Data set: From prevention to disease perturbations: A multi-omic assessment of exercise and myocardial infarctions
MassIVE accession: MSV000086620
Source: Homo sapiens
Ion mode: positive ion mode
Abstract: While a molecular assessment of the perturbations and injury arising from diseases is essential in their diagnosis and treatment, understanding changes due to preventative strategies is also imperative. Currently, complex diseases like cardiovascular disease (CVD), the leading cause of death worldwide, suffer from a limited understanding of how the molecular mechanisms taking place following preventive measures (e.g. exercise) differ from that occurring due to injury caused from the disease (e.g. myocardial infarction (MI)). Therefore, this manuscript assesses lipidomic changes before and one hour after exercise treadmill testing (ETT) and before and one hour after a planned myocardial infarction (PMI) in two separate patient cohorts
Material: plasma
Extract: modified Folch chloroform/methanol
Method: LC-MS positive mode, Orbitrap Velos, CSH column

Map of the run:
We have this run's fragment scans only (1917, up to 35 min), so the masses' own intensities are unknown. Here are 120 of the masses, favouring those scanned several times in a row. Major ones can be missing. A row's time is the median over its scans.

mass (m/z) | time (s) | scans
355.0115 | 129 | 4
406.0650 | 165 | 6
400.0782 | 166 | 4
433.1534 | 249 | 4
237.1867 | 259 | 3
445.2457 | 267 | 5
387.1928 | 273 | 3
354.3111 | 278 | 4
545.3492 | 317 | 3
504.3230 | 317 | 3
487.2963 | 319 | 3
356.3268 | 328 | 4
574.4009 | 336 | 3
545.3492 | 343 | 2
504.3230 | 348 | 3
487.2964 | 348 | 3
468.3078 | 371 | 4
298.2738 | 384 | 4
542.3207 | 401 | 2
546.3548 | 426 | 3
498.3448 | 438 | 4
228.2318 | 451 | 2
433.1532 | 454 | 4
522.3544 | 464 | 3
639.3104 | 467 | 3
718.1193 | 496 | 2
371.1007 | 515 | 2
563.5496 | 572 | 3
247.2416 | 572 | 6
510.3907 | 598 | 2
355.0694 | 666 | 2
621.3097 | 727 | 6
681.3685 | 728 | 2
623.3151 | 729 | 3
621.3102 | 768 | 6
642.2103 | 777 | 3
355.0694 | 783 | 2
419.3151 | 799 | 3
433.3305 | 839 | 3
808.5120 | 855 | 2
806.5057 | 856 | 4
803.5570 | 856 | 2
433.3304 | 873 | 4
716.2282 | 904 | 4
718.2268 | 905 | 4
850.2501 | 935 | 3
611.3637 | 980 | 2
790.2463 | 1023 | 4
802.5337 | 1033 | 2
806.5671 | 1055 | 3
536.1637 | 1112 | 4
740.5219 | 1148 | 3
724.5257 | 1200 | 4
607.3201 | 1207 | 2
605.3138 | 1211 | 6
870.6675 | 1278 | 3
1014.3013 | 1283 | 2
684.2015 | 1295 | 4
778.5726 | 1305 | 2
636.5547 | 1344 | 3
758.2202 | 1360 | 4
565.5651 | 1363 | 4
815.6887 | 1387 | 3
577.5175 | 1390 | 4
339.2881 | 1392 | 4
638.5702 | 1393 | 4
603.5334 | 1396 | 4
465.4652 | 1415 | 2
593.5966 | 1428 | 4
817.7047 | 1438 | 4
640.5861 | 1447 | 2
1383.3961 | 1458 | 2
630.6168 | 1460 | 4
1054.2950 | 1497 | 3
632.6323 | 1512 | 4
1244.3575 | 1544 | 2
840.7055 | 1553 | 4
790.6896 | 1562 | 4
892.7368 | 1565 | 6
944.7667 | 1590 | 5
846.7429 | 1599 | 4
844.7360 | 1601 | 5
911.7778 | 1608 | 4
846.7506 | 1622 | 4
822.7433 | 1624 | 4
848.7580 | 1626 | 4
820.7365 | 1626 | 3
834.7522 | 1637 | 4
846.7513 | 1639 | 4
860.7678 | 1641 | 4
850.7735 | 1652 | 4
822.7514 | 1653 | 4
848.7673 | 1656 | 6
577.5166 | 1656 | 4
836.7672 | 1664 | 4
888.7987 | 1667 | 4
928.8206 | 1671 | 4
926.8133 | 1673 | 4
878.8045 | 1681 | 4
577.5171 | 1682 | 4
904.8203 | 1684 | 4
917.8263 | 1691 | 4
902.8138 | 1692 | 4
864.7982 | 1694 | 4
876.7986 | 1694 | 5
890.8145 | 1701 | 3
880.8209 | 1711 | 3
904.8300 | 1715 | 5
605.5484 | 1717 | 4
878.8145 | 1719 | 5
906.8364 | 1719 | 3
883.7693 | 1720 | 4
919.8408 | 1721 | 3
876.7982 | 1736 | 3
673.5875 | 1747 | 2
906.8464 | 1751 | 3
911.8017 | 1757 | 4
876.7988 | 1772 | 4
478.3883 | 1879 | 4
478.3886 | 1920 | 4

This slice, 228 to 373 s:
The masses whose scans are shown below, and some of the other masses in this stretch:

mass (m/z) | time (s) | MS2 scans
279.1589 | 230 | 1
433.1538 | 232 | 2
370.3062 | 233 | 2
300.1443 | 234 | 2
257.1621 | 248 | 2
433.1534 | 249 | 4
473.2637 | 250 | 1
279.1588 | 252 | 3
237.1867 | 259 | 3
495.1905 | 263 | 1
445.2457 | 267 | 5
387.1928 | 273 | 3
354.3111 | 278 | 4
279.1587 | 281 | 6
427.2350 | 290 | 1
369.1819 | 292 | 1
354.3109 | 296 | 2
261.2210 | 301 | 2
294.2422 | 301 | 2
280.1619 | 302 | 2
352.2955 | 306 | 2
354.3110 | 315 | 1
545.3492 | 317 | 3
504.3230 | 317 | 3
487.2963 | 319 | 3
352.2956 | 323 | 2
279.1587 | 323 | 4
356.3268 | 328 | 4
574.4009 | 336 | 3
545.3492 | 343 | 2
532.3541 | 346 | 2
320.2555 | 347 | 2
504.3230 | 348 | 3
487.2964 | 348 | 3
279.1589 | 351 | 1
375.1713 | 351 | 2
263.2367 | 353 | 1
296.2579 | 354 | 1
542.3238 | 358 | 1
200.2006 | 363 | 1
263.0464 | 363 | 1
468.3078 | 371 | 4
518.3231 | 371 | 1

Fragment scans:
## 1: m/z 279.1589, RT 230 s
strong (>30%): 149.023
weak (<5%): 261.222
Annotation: Ion C16H23O4+, likely [M+H]+ of C16H22O4; structure open. Confidence 0.99.
Peaks:
  m/z 149.023 C8H5O3+

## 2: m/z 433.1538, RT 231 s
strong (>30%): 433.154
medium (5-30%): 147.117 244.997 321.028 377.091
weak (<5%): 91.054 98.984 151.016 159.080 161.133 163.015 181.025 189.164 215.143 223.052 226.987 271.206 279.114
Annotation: Ranked ion formulas (unconfirmed): C19H31O7P2+ 0.20. Losses from the precursor: C4H8 to 377.091. Fragments with one fitting formula: 161.133 C12H17+, 147.117 C11H15+.

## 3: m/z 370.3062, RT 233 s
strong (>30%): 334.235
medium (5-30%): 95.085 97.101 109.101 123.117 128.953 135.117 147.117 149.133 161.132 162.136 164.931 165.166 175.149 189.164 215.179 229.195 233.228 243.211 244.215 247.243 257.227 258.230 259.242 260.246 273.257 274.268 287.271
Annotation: Fragments with one fitting formula: 161.132 C12H17+, 149.133 C11H17+, 147.117 C11H15+, 135.117 C10H15+, 123.117 C9H15+, 109.101 C8H13+, 97.101 C7H13+, 95.085 C7H11+.

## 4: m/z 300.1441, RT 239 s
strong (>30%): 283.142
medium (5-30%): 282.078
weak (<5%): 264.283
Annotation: Ranked ion formulas (unconfirmed): C14H22NO6+ 0.21.

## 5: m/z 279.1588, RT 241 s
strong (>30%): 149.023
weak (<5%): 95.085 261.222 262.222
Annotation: Ion C16H23O4+, likely [M+H]+ of C16H22O4; structure open. Confidence 0.99.
Peaks:
  m/z 149.023 C8H5O3+

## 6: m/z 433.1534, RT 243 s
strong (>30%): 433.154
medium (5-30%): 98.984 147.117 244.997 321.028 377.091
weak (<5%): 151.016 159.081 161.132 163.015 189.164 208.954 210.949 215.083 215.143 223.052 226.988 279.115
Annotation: Ranked ion formulas (unconfirmed): C24H27NaO4P+ 0.16. Losses from the precursor: C4H8 to 377.091. Fragments with one fitting formula: 147.117 C11H15+.

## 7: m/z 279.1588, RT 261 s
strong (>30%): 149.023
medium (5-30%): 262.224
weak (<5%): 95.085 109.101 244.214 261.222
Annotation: Ion C16H23O4+, likely [M+H]+ of C16H22O4; structure open. Confidence 0.98. Class: Benzene and substituted derivatives.
Peaks:
  m/z 149.023 C8H5O3+

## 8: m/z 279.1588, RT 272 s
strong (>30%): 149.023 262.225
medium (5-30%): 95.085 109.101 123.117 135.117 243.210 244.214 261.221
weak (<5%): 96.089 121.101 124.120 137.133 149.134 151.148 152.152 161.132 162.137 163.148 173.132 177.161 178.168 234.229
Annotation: Ion C16H23O4+, likely [M+H]+ of C16H22O4; structure open. Confidence 0.91. Class: Benzene and substituted derivatives. A better scan would help confirm this.
Peaks:
  m/z 95.085 C7H11+
  m/z 109.101 C8H13+
  m/z 123.117 C9H15+
  m/z 135.117 C10H15+
  m/z 137.133 C10H17+
  m/z 149.023 C8H5O3+
  m/z 163.148 C12H19+

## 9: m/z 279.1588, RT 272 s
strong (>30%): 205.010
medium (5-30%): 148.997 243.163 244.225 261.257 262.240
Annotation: Best ion formula, uncertain: C16H23O4+. A better scan would help confirm this. Much of the strong signal is not assigned to this ion.

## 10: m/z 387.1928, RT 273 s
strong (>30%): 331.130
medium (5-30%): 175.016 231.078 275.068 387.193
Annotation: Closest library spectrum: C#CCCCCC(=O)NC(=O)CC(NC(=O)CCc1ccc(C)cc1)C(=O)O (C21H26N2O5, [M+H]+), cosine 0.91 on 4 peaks; too weak to name it. Ranked ion formulas (unconfirmed): C19H32O6P+ 0.37. Losses from the precursor: C4H8 to 331.130.

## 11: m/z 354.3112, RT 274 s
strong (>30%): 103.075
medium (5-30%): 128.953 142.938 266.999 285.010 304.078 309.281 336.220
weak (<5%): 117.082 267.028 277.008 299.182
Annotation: Reads as siloxane background ion. A better scan would help confirm this. Confidence 0.93.

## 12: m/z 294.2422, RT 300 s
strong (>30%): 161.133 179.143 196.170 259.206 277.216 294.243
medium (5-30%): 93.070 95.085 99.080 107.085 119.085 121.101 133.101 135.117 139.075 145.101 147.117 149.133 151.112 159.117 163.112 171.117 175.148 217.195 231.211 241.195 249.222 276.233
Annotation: Ion formula C18H32NO2+; adduct and structure open. Confidence 0.99.
Peaks:
  m/z 93.070 C7H9+
  m/z 95.085 C7H11+
  m/z 99.080 C6H11O+
  m/z 107.085 C8H11+
  m/z 119.085 C9H11+
  m/z 121.101 C9H13+
  m/z 133.101 C10H13+
  m/z 135.117 C10H15+
  m/z 139.075 C8H11O2+
  m/z 145.101 C11H13+
  m/z 147.117 C11H15+
  m/z 149.133 C11H17+
  m/z 151.112 C10H15O+
  m/z 159.117 C12H15+
  m/z 161.133 C12H17+
  m/z 163.112 C11H15O+
  m/z 175.148 C13H19+
  m/z 179.143 C12H19O+
  m/z 196.170 C12H22NO+ (C6H10O lost)
  m/z 217.195 C16H25+ (C2H7NO2 lost)
  m/z 231.211 C17H27+ (CH5NO2 lost)
  m/z 241.195 C18H25+ (2 H2O + NH3 lost)
  m/z 249.222 C17H29O+ (CH3NO lost)
  m/z 259.206 C18H27O+ (H2O + NH3 lost)
  m/z 276.233 C18H30NO+ (H2O lost)
  m/z 277.216 C18H29O2+ (NH3 lost)
  m/z 294.243 precursor

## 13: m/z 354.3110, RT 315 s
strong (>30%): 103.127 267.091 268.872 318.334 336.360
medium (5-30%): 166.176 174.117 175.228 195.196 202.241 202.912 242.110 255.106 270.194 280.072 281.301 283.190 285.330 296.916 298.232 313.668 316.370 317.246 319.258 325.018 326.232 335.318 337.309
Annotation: Reads as siloxane background ion. A better scan would help confirm this. Confidence 0.93.

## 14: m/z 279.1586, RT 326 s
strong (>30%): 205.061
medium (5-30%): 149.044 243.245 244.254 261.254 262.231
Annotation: Ion formula C16H23O4+; adduct and structure open. A better scan would help confirm this. Much of the strong signal is not assigned to this ion.

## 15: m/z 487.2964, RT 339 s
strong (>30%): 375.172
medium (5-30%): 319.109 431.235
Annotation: [M+H]+ of C29H43O4P; best candidate, uncertain: CC(C)(C)c1cc2c(c(C(C)(C)C)c1)OP(=O)(O)Oc1c(cc(C(C)(C)C)cc1C(C)(C)C)C2. Confidence 0.54.
Candidates for C29H43O4P [M+H]+, with the chance of each:
  CC(C)(C)c1cc2c(c(C(C)(C)C)c1)OP(=O)(O)Oc1c(cc(C(C)(C)C)cc1C(C)(C)C)C2: 54%
  CC(C)(C)c1ccc2c(C(C)(C)C)c1Cc1c(C(C)(C)C)ccc(c1C(C)(C)C)OP(=O)(O)O2: 4%
  COP1(=O)Oc2c(cc(C(C)(C)C)cc2C(C)(C)C)-c2cc(C(C)(C)C)cc(C(C)(C)C)c2O1: 4%
  CC(C)(C)c1cc2c(c(C(C)(C)C)c1)Cc1c(cc(C(C)(C)C)cc1C(C)(C)C)OP(=O)(O)O2: 4%
  something else: 34%
Peaks:
  m/z 319.109 C17H20O4P+
  m/z 375.172 C21H28O4P+
  m/z 431.235 C25H36O4P+ (C4H8 lost)

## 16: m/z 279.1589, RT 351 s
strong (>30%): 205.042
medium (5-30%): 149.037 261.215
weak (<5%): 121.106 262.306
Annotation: Ion formula C16H23O4+; adduct and structure open. A better scan would help confirm this. Much of the strong signal is not assigned to this ion.

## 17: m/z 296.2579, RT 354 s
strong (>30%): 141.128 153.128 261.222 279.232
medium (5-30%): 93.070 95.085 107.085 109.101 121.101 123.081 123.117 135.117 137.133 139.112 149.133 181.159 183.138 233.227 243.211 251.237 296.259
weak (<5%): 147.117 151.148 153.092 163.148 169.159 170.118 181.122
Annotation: Ion formula C18H34NO2+; adduct and structure open. Confidence 0.99.
Peaks:
  m/z 93.070 C7H9+
  m/z 95.085 C7H11+
  m/z 107.085 C8H11+
  m/z 109.101 C8H13+
  m/z 121.101 C9H13+
  m/z 123.081 C8H11O+
  m/z 123.117 C9H15+
  m/z 135.117 C10H15+
  m/z 137.133 C10H17+
  m/z 139.112 C9H15O+
  m/z 141.128 C9H17O+
  m/z 147.117 C11H15+
  m/z 149.133 C11H17+
  m/z 151.148 C11H19+
  m/z 153.092 C9H13O2+
  m/z 153.128 C10H17O+
  m/z 163.148 C12H19+
  m/z 169.159 C11H21O+
  m/z 170.118 C9H16NO2+
  m/z 181.159 C12H21O+
  m/z 183.138 C11H19O2+
  m/z 233.227 C17H29+ (CH5NO2 lost)
  m/z 243.211 C18H27+ (2 H2O + NH3 lost)
  m/z 251.237 C17H31O+ (CH3NO lost)
  m/z 261.222 C18H29O+ (H2O + NH3 lost)
  m/z 279.232 C18H31O2+ (NH3 lost)
  m/z 296.259 precursor

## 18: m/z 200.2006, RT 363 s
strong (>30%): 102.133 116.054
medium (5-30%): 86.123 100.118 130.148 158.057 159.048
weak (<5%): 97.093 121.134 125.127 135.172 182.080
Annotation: Best ion formula, uncertain: C12H26NO+. Much of the strong signal is not assigned to this ion.

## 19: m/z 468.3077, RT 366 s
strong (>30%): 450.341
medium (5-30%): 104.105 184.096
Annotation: Best ion formula, uncertain: C22H47NO7P+. Much of the strong signal is not assigned to this ion.

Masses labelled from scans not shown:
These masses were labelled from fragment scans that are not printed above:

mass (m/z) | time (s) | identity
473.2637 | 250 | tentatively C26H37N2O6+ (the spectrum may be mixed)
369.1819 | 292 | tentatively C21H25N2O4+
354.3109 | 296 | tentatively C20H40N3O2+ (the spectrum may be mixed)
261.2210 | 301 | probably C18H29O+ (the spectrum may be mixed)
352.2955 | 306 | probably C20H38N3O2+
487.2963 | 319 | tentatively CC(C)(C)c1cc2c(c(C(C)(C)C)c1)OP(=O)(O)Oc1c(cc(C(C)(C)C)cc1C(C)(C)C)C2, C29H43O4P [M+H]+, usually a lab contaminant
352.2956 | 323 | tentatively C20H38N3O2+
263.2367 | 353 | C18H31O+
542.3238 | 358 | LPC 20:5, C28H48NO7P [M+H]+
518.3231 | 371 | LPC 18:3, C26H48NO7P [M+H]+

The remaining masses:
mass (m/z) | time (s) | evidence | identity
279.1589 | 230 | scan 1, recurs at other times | probably C16H22O4 [M+H]+ (perhaps background, or a peak's tail)
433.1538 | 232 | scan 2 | unlabelled
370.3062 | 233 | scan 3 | unlabelled
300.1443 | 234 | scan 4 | unlabelled
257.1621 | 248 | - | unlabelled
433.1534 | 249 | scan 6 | unlabelled
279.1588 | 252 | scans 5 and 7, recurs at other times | probably C16H22O4 [M+H]+ (perhaps background, or a peak's tail)
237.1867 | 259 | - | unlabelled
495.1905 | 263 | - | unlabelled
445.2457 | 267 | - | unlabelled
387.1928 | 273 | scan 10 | unlabelled
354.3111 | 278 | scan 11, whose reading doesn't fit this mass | unlabelled
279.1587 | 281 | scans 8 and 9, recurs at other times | probably C16H22O4 [M+H]+ (perhaps background, or a peak's tail)
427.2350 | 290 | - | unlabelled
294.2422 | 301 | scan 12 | C18H32NO2+
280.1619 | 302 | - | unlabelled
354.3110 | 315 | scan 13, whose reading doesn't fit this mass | unlabelled
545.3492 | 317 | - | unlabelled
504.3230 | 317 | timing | probably [M+NH4]+ of the molecule that gives 487.2963 (C29H43O4P), usually a lab contaminant
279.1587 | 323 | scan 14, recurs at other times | probably C16H23O4+ (the spectrum may be mixed) (perhaps background, or a peak's tail)
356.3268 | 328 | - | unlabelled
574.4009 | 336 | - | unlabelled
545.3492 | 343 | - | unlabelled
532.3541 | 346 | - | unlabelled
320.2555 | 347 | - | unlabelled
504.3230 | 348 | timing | probably [M+NH4]+ of the molecule that gives 487.2964 (C29H43O4P), usually a lab contaminant
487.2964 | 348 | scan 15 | tentatively CC(C)(C)c1cc2c(c(C(C)(C)C)c1)OP(=O)(O)Oc1c(cc(C(C)(C)C)cc1C(C)(C)C)C2, C29H43O4P [M+H]+, usually a lab contaminant
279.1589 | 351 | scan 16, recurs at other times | probably C16H23O4+ (the spectrum may be mixed) (perhaps background, or a peak's tail)
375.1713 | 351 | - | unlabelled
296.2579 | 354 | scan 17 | C18H34NO2+
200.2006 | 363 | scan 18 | tentatively C12H26NO+ (the spectrum may be mixed)
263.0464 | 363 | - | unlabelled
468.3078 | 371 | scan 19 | tentatively C22H47NO7P+ (the spectrum may be mixed)

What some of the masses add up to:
- At 319 s, 2 masses probably come from one molecule, tentatively CC(C)(C)c1cc2c(c(C(C)(C)C)c1)OP(=O)(O)Oc1c(cc(C(C)(C)C)cc1C(C)(C)C)C2 (C29H43O4P), usually a lab contaminant: 487.2963 [M+H]+ and 504.3230 [M+NH4]+.
- At 348 s, 2 masses probably come from one molecule, tentatively CC(C)(C)c1cc2c(c(C(C)(C)C)c1)OP(=O)(O)Oc1c(cc(C(C)(C)C)cc1C(C)(C)C)C2 (C29H43O4P), usually a lab contaminant: 487.2964 [M+H]+ and 504.3230 [M+NH4]+.